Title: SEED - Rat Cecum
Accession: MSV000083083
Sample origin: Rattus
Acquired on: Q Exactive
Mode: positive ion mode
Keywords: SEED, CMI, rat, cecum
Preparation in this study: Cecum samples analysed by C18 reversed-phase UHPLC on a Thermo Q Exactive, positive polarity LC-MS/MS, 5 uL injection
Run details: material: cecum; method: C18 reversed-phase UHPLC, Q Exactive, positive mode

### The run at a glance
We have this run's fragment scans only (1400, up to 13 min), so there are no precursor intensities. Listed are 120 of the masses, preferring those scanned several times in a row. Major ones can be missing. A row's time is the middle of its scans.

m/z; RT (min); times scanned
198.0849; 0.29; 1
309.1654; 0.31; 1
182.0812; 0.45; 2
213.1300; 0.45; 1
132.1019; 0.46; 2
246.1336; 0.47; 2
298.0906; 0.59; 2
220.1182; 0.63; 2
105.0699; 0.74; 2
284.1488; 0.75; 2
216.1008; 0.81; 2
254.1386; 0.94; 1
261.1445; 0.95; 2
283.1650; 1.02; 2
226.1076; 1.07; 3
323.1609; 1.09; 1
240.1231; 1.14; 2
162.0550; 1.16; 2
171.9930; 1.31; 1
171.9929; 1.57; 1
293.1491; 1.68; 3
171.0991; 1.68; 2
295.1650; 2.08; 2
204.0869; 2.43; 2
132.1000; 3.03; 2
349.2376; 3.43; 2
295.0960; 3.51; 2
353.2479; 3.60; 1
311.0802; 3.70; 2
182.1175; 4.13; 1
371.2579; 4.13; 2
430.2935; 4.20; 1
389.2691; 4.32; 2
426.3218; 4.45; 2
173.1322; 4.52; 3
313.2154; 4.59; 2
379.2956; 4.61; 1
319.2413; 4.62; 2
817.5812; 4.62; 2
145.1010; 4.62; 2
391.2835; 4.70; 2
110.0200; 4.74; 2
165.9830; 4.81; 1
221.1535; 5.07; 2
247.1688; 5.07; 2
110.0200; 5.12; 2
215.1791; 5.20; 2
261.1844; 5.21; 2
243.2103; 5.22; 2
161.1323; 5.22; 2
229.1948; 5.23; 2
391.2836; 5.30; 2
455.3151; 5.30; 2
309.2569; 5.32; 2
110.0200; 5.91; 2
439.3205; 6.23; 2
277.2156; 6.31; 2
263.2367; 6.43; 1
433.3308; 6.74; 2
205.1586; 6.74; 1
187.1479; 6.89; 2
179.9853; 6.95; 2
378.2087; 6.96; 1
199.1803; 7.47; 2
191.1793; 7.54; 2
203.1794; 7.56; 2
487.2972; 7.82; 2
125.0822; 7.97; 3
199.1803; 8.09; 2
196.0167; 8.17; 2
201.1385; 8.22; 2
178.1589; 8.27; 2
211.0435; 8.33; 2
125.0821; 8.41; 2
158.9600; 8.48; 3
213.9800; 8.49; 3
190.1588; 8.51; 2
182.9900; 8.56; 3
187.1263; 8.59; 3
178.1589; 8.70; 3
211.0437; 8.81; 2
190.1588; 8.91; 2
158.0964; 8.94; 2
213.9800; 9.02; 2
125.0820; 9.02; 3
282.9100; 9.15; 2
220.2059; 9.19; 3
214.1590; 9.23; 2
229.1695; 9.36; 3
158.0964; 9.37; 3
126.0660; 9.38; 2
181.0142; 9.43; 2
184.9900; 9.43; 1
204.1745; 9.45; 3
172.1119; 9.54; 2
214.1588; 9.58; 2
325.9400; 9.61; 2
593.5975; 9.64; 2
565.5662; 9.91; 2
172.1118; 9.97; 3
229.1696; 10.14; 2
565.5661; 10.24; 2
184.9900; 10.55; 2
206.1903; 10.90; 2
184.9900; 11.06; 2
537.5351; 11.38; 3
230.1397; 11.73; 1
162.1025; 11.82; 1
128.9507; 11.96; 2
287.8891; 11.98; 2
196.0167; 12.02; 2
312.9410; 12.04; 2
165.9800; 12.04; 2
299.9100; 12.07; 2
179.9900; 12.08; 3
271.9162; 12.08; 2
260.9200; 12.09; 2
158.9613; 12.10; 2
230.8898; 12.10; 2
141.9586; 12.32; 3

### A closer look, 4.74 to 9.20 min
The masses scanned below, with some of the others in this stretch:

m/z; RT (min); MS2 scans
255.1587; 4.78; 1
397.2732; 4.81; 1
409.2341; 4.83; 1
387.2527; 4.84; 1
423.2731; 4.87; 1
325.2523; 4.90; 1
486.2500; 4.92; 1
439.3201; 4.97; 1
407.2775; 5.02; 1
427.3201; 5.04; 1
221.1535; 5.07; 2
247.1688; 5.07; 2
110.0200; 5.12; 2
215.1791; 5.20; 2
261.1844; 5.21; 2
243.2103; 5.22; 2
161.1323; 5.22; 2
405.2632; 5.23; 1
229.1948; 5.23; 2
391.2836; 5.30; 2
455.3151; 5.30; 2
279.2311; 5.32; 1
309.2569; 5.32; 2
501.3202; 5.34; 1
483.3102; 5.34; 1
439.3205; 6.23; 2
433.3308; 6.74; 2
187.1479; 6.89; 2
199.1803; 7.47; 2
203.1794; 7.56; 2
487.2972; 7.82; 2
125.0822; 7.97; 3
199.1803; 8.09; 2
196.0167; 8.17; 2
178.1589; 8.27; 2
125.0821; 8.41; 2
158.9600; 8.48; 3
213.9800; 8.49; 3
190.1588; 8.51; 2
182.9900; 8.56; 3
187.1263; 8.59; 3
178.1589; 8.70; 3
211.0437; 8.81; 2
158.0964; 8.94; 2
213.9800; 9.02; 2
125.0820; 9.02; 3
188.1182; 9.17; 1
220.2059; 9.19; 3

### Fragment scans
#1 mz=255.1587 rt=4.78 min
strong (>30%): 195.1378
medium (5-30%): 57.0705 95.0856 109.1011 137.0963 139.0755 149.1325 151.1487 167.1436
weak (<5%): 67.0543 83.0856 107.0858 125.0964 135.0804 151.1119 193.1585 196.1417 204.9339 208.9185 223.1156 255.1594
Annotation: C14H23O4+; most likely C14H22O4 as [M+H]+. No structure assigned. Confidence 0.90.
Fragment ions: 255.1594 = precursor | 195.1378 = C12H19O2+ (loss of C2H4O2) | 193.1585 = C13H21O+ (loss of CH2O3) | 167.1436 = C11H19O+ (loss of C3H4O3) | 151.1487 = C11H19+ (loss of C3H4O4) | 149.1325 = C11H17+ (loss of C3H6O4) | 139.0755 = C8H11O2+ (loss of C6H12O2) | 137.0963 = C9H13O+ (loss of C5H10O3) | 109.1011 = C8H13+ (loss of C6H10O4) | 95.0856 = C7H11+ (loss of C7H12O4) | 57.0705 = C4H9+ (loss of C10H14O4)

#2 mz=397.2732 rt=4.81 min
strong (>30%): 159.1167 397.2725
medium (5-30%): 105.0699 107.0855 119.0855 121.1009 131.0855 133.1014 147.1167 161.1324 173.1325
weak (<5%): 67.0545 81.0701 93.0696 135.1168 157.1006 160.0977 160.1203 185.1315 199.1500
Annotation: Best ion formula, uncertain: C26H37O3+. Confidence 0.58.
Fragment ions: 397.2725 = precursor | 173.1325 = C13H17+ | 161.1324 = C12H17+ | 159.1167 = C12H15+ | 147.1167 = C11H15+ | 135.1168 = C10H15+ | 133.1014 = C10H13+ | 131.0855 = C10H11+ | 121.1009 = C9H13+ | 119.0855 = C9H11+ | 107.0855 = C8H11+ | 105.0699 = C8H9+ | 67.0545 = C5H7+

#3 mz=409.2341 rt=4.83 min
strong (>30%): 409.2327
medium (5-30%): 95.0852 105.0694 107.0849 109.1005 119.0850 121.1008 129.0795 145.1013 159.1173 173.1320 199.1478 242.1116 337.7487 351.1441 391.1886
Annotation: C24H34NaO4+; most likely C24H34O4 as [M+Na]+. No structure assigned. Confidence 0.78.
Fragment ions: 409.2327 = precursor | 199.1478 = C15H19+ | 173.1320 = C13H17+ | 159.1173 = C12H15+ | 145.1013 = C11H13+ | 121.1008 = C9H13+ | 119.0850 = C9H11+ | 109.1005 = C8H13+ | 107.0849 = C8H11+ | 105.0694 = C8H9+ | 95.0852 = C7H11+
Chance of each structure for C24H34O4 [M+Na]+: Algestone acetonide, CC(=O)C12OC(C)(C)OC1CC1C3CCC4=CC(=O)CCC4(C)C3CCC12C (33%) | none of these (67%)

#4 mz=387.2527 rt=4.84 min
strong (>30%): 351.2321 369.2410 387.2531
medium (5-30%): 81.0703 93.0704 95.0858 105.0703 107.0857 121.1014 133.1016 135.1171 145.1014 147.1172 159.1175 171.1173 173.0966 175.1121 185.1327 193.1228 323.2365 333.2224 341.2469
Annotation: Comes out with scan 3, and the two masses fit one molecule, C24H34O4, as [M+Na]+ there and [M+H]+ here. So this ion is probably C24H35O4+.
Fragment ions: 387.2531 = precursor | 369.2410 = C24H33O3+ (loss of H2O) | 351.2321 = C24H31O2+ (loss of 2 H2O) | 333.2224 = C24H29O+ (loss of 3 H2O) | 193.1228 = C12H17O2+ (loss of C12H18O2) | 185.1327 = C14H17+ | 175.1121 = C12H15O+ | 173.0966 = C12H13O+ | 159.1175 = C12H15+ | 147.1172 = C11H15+ | 145.1014 = C11H13+ | 135.1171 = C10H15+ | 133.1016 = C10H13+ | 121.1014 = C9H13+ | 107.0857 = C8H11+ | 105.0703 = C8H9+ | 95.0858 = C7H11+ | 93.0704 = C7H9+ | 81.0703 = C6H9+

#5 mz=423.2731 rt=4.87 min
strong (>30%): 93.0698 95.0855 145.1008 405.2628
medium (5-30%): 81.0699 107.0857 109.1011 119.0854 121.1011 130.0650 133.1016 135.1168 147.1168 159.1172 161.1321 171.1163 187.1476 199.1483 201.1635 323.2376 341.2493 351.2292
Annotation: The ion is C24H39O6+. Confidence 0.97.
Fragment ions: 405.2628 = C24H37O5+ (loss of H2O) | 323.2376 = C23H31O+ | 201.1635 = C15H21+ | 199.1483 = C15H19+ | 187.1476 = C14H19+ | 171.1163 = C13H15+ | 161.1321 = C12H17+ | 159.1172 = C12H15+ | 147.1168 = C11H15+ | 145.1008 = C11H13+ | 135.1168 = C10H15+ | 133.1016 = C10H13+ | 121.1011 = C9H13+ | 119.0854 = C9H11+ | 109.1011 = C8H13+ | 107.0857 = C8H11+ | 95.0855 = C7H11+ | 93.0698 = C7H9+ | 81.0699 = C6H9+

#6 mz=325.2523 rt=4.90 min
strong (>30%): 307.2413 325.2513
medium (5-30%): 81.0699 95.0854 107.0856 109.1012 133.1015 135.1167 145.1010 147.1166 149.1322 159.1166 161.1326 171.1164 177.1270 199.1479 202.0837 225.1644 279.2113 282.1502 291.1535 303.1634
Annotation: The ion is C23H33O+. Confidence 0.94. Likely class: Steroids and steroid derivatives.
Fragment ions: 325.2513 = precursor | 307.2413 = C23H31+ (loss of H2O) | 279.2113 = C21H27+ (loss of C2H6O) | 225.1644 = C17H21+ (loss of C6H12O) | 199.1479 = C15H19+ (loss of C8H14O) | 177.1270 = C12H17O+ (loss of C11H16) | 171.1164 = C13H15+ (loss of C10H18O) | 161.1326 = C12H17+ (loss of C11H16O) | 159.1166 = C12H15+ (loss of C11H18O) | 149.1322 = C11H17+ (loss of C12H16O) | 147.1166 = C11H15+ (loss of C12H18O) | 145.1010 = C11H13+ (loss of C12H20O) | 135.1167 = C10H15+ (loss of C13H18O) | 133.1015 = C10H13+ (loss of C13H20O) | 109.1012 = C8H13+ | 107.0856 = C8H11+ | 95.0854 = C7H11+ | 81.0699 = C6H9+
Chance of each structure: CC12CCC(O)CC1=CCC1C2CCC2(C)C1CC1CCCC(=O)C12 as [M+H-H2O]+ (15%) | CC12CCC(O)CC1=CCC1C2CCC2(C)C1C1CC1C2(O)CCCO as [M+H-2H2O]+ (15%) | CC12CCC(O)CC1CCC1C2CCC23CC4CC4C(=O)C2CCC13 as [M+H-H2O]+ (5%) | C=C1C2OC2CC23CCC4C(CCC5CC(O)CCC54C)C2CCC13 as [M+H-H2O]+ (4%) | none of these (61%)

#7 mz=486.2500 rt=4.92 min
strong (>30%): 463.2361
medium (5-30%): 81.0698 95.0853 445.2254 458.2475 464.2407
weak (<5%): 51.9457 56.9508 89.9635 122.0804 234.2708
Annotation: Low-mass fragments fit 95.0853 C7H11+, 81.0698 C6H9+.

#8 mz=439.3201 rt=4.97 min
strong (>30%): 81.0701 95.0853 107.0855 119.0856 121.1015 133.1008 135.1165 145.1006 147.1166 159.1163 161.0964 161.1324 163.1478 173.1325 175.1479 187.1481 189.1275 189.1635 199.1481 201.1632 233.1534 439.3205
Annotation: The ion is C29H43O3+. Confidence 1.00.
Fragment ions: 439.3205 = precursor | 233.1534 = C15H21O2+ | 201.1632 = C15H21+ | 199.1481 = C15H19+ | 189.1635 = C14H21+ | 189.1275 = C13H17O+ | 187.1481 = C14H19+ | 175.1479 = C13H19+ | 173.1325 = C13H17+ | 163.1478 = C12H19+ | 161.1324 = C12H17+ | 161.0964 = C11H13O+ | 159.1163 = C12H15+ | 147.1166 = C11H15+ | 145.1006 = C11H13+ | 135.1165 = C10H15+ | 133.1008 = C10H13+ | 121.1015 = C9H13+ | 119.0856 = C9H11+ | 107.0855 = C8H11+ | 95.0853 = C7H11+ | 81.0701 = C6H9+

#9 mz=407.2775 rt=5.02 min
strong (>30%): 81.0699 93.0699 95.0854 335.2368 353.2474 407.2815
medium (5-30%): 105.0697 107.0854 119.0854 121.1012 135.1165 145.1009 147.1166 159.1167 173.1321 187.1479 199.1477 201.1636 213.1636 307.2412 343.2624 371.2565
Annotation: C24H39O5+; most likely C24H38O5 as [M+H]+. No structure assigned. Confidence 0.95. Likely class: Steroids and steroid derivatives.
Fragment ions: 407.2815 = precursor | 371.2565 = C24H35O3+ (loss of 2 H2O) | 353.2474 = C24H33O2+ (loss of 3 H2O) | 343.2624 = C23H35O2+ (loss of CH2O2 + H2O) | 335.2368 = C24H31O+ | 307.2412 = C23H31+ | 213.1636 = C16H21+ (loss of C8H18O5) | 201.1636 = C15H21+ | 199.1477 = C15H19+ | 187.1479 = C14H19+ | 173.1321 = C13H17+ | 159.1167 = C12H15+ | 147.1166 = C11H15+ | 145.1009 = C11H13+ | 135.1165 = C10H15+ | 121.1012 = C9H13+ | 119.0854 = C9H11+ | 107.0854 = C8H11+ | 105.0697 = C8H9+ | 95.0854 = C7H11+ | 93.0699 = C7H9+ | 81.0699 = C6H9+
Chance of each structure for C24H38O5 [M+H]+: CC(CCC(=O)O)C1CCC2C3C(=O)C(O)C4CC(O)CCC4(C)C3CCC12C (14%) | 3alpha,12beta-Dihydroxy-11-oxo-5beta-cholan-24-oic Acid, CC(CCC(=O)O)C1CCC2C3CCC4CC(O)CCC4(C)C3C(=O)C(O)C12C (6%) | 7-Ketodeoxycholic acid, CC(CCC(=O)O)C1CCC2C3C(=O)CC4CC(O)CCC4(C)C3CC(O)C12C (4%) | CC(CCC(=O)O)C1CCC2C3CCC4CC(O)CCC4(C)C3CC(=O)OC12C (4%) | none of these (72%)

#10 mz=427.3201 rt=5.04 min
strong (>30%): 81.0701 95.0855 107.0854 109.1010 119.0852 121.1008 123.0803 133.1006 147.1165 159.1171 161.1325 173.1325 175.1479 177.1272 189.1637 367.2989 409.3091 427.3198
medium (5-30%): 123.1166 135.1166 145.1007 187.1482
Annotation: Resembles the [M+H]+ spectrum of a known compound (COC(=O)C1(C)CCC2(C)CCC3(C)C(=C2C1)CC(=O)C1C2(C)CCC(=O)C(C)(C)C2CCC13C, m/z 483.3469); the precursor differs by -C3H4O. Ion C28H43O3+, neutral C28H42O3. The link is tentative.
Fragment ions: 427.3198 = precursor | 409.3091 = C28H41O2+ (loss of H2O) | 367.2989 = C26H39O+ (loss of C2H4O2) | 189.1637 = C14H21+ | 187.1482 = C14H19+ | 177.1272 = C12H17O+ | 175.1479 = C13H19+ | 173.1325 = C13H17+ | 161.1325 = C12H17+ | 159.1171 = C12H15+ | 147.1165 = C11H15+ | 145.1007 = C11H13+ | 135.1166 = C10H15+ | 133.1006 = C10H13+ | 123.1166 = C9H15+ | 123.0803 = C8H11O+ | 121.1008 = C9H13+ | 119.0852 = C9H11+ | 109.1010 = C8H13+ | 107.0854 = C8H11+ | 95.0855 = C7H11+ | 81.0701 = C6H9+

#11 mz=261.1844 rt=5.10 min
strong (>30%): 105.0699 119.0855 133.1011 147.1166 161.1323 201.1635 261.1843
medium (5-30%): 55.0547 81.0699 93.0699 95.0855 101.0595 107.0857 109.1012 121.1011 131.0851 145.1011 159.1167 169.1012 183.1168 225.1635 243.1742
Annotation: Level 3: related to the [M+H-H2O]+ ion of Walleminone, C=C1CC(O)C(O)C(C)C(=O)CC2C1CC2(C)C, with +C2H2 (+26.0157 Da). Ion formula C17H25O2+. Suggests C2H2 more (two carbons and a double bond). The scaffold is a hypothesis.
Fragment ions: 261.1843 = precursor | 243.1742 = C17H23O+ (loss of H2O) | 225.1635 = C17H21+ (loss of 2 H2O) | 201.1635 = C15H21+ (loss of C2H4O2) | 183.1168 = C14H15+ | 161.1323 = C12H17+ (loss of C5H8O2) | 159.1167 = C12H15+ (loss of C5H10O2) | 147.1166 = C11H15+ (loss of C6H10O2) | 145.1011 = C11H13+ (loss of C6H12O2) | 133.1011 = C10H13+ (loss of C7H12O2) | 131.0851 = C10H11+ (loss of C7H14O2) | 121.1011 = C9H13+ (loss of C8H12O2) | 119.0855 = C9H11+ (loss of C8H14O2) | 109.1012 = C8H13+ (loss of C9H12O2) | 107.0857 = C8H11+ (loss of C9H14O2) | 105.0699 = C8H9+ (loss of C9H16O2) | 95.0855 = C7H11+ (loss of C10H14O2) | 93.0699 = C7H9+ (loss of C10H16O2) | 81.0699 = C6H9+ (loss of C11H16O2)

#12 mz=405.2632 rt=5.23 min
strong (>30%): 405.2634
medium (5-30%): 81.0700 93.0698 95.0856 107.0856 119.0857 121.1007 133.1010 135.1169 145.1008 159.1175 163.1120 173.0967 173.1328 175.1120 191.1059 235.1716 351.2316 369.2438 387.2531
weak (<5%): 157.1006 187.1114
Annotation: C24H37O5+; most likely C24H36O5 as [M+H]+. No structure assigned. Confidence 0.87. Likely class: Steroids and steroid derivatives.
Fragment ions: 405.2634 = precursor | 387.2531 = C24H35O4+ (loss of H2O) | 369.2438 = C24H33O3+ (loss of 2 H2O) | 351.2316 = C24H31O2+ (loss of 3 H2O) | 191.1059 = C12H15O2+ | 187.1114 = C13H15O+ | 175.1120 = C12H15O+ | 173.1328 = C13H17+ | 173.0967 = C12H13O+ | 163.1120 = C11H15O+ | 159.1175 = C12H15+ | 157.1006 = C12H13+ | 145.1008 = C11H13+ | 135.1169 = C10H15+ | 133.1010 = C10H13+ | 121.1007 = C9H13+ | 119.0857 = C9H11+ | 107.0856 = C8H11+ | 95.0856 = C7H11+ | 93.0698 = C7H9+ | 81.0700 = C6H9+
Chance of each structure for C24H36O5 [M+H]+: 2beta,3beta-Dihydroxy-6-oxo-5alpha-chol-7-en-24-oic acid, CC(CCC(=O)O)C1CCC2C3=CC(=O)C4CC(O)C(O)CC4(C)C3CCC21C (38%) | CC(CCC(=O)O)C1CCC2C3C(=O)CC4=CC(O)CC(O)C4(C)C3CCC12C (9%) | 6,7-diketolithocholic acid, CC(CCC(=O)O)C1CCC2C3C(=O)C(=O)C4CC(O)CCC4(C)C3CCC12C (7%) | none of these (46%)

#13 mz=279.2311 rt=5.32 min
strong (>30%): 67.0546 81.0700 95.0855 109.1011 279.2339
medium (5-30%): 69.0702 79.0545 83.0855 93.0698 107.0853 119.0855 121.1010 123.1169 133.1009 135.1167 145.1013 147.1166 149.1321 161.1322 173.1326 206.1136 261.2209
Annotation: [M+H]+ of FA 18:3, C18H30O2; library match, given at the level the spectrum supports. Double-bond position and branching are not determined. (fatty acid).
Fragment ions: 279.2339 = precursor | 261.2209 = C18H29O+ (loss of H2O) | 161.1322 = C12H17+ (loss of C6H14O2) | 149.1321 = C11H17+ (loss of C7H14O2) | 147.1166 = C11H15+ (loss of C7H16O2) | 145.1013 = C11H13+ | 135.1167 = C10H15+ (loss of C8H16O2) | 133.1009 = C10H13+ (loss of C8H18O2) | 123.1169 = C9H15+ (loss of C9H16O2) | 121.1010 = C9H13+ (loss of C9H18O2) | 119.0855 = C9H11+ (loss of C9H20O2) | 109.1011 = C8H13+ (loss of C10H18O2) | 107.0853 = C8H11+ (loss of C10H20O2) | 95.0855 = C7H11+ (loss of C11H20O2) | 93.0698 = C7H9+ (loss of C11H22O2) | 83.0855 = C6H11+ (loss of C12H20O2) | 81.0700 = C6H9+ (loss of C12H22O2) | 79.0545 = C6H7+ | 69.0702 = C5H9+ | 67.0546 = C5H7+

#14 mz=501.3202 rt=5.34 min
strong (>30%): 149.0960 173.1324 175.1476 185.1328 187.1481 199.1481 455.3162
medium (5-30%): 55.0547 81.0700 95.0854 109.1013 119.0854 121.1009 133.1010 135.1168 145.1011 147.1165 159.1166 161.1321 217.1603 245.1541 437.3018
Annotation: The ion is C30H45O6+. Confidence 1.00.
Fragment ions: 455.3162 = C29H43O4+ (loss of CH2O2) | 245.1541 = C16H21O2+ | 199.1481 = C15H19+ | 187.1481 = C14H19+ | 185.1328 = C14H17+ | 175.1476 = C13H19+ | 173.1324 = C13H17+ | 161.1321 = C12H17+ | 159.1166 = C12H15+ | 149.0960 = C10H13O+ | 147.1165 = C11H15+ | 145.1011 = C11H13+ | 135.1168 = C10H15+ | 133.1010 = C10H13+ | 121.1009 = C9H13+ | 119.0854 = C9H11+ | 109.1013 = C8H13+ | 95.0854 = C7H11+ | 81.0700 = C6H9+ | 55.0547 = C4H7+

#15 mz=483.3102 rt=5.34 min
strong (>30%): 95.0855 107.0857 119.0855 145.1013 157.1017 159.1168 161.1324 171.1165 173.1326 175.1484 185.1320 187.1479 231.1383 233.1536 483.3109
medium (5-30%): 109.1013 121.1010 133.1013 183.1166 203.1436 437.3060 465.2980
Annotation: The ion is C30H43O5+. Confidence 0.99.
Fragment ions: 483.3109 = precursor | 465.2980 = C30H41O4+ (loss of H2O) | 437.3060 = C29H41O3+ (loss of CH2O2) | 233.1536 = C15H21O2+ | 231.1383 = C15H19O2+ | 203.1436 = C14H19O+ | 187.1479 = C14H19+ | 185.1320 = C14H17+ | 183.1166 = C14H15+ | 175.1484 = C13H19+ | 173.1326 = C13H17+ | 171.1165 = C13H15+ | 161.1324 = C12H17+ | 159.1168 = C12H15+ | 157.1017 = C12H13+ | 145.1013 = C11H13+ | 133.1013 = C10H13+ | 121.1010 = C9H13+ | 119.0855 = C9H11+ | 109.1013 = C8H13+ | 107.0857 = C8H11+ | 95.0855 = C7H11+

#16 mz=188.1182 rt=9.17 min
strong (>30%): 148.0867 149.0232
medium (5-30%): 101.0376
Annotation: C11H14N3+; most likely C11H13N3 as [M+H]+. No structure assigned. Confidence 0.81.
Fragment ions: 148.0867 = C8H10N3+ (loss of C3H4) | 101.0376 = C8H5+ (loss of C3H9N3)

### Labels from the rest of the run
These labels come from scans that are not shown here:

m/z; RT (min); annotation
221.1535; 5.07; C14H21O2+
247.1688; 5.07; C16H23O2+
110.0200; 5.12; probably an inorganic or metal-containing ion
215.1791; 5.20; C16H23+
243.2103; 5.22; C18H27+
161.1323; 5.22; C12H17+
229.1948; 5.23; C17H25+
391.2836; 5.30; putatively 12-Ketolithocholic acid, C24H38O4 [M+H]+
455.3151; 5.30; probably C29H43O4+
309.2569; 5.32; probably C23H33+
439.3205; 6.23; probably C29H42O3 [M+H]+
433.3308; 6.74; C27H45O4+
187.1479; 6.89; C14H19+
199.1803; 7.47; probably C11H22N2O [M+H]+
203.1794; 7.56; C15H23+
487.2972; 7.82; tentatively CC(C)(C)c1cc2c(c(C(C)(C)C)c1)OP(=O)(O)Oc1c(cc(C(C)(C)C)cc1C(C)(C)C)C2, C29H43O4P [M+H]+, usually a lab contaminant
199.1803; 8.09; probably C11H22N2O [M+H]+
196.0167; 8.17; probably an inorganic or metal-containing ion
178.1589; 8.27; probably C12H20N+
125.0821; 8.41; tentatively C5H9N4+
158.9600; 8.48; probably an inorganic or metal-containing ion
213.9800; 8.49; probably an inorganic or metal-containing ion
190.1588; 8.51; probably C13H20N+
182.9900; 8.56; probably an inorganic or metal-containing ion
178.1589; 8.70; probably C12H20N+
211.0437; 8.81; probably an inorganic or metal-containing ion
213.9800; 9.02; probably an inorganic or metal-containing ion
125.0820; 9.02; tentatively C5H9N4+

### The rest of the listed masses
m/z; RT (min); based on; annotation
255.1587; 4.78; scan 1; probably C14H22O4 [M+H]+
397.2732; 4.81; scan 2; tentatively C26H37O3+
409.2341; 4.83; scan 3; probably C24H34O4 [M+Na]+
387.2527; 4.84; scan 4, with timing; probably [M+H]+ of the molecule that gives 409.2341 (C24H34O4)
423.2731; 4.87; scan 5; C24H39O6+
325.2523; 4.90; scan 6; C23H33O+
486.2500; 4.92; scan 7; not assigned
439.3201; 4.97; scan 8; C29H43O3+
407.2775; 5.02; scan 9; probably C24H38O5 [M+H]+
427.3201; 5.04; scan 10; probably C28H42O3 [M+H]+
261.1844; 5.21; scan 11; C17H25O2+
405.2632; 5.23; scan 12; probably C24H36O5 [M+H]+
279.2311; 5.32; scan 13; putatively FA 18:3, C18H30O2 [M+H]+
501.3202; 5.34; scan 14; C30H45O6+
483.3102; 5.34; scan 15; C30H43O5+
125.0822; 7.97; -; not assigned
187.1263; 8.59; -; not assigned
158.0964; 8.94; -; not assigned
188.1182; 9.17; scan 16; probably C11H13N3 [M+H]+
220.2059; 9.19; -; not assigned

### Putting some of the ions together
- At 4.83 min, 2 masses probably come from one molecule, C24H34O4: 409.2341 [M+Na]+ and 387.2527 [M+H]+.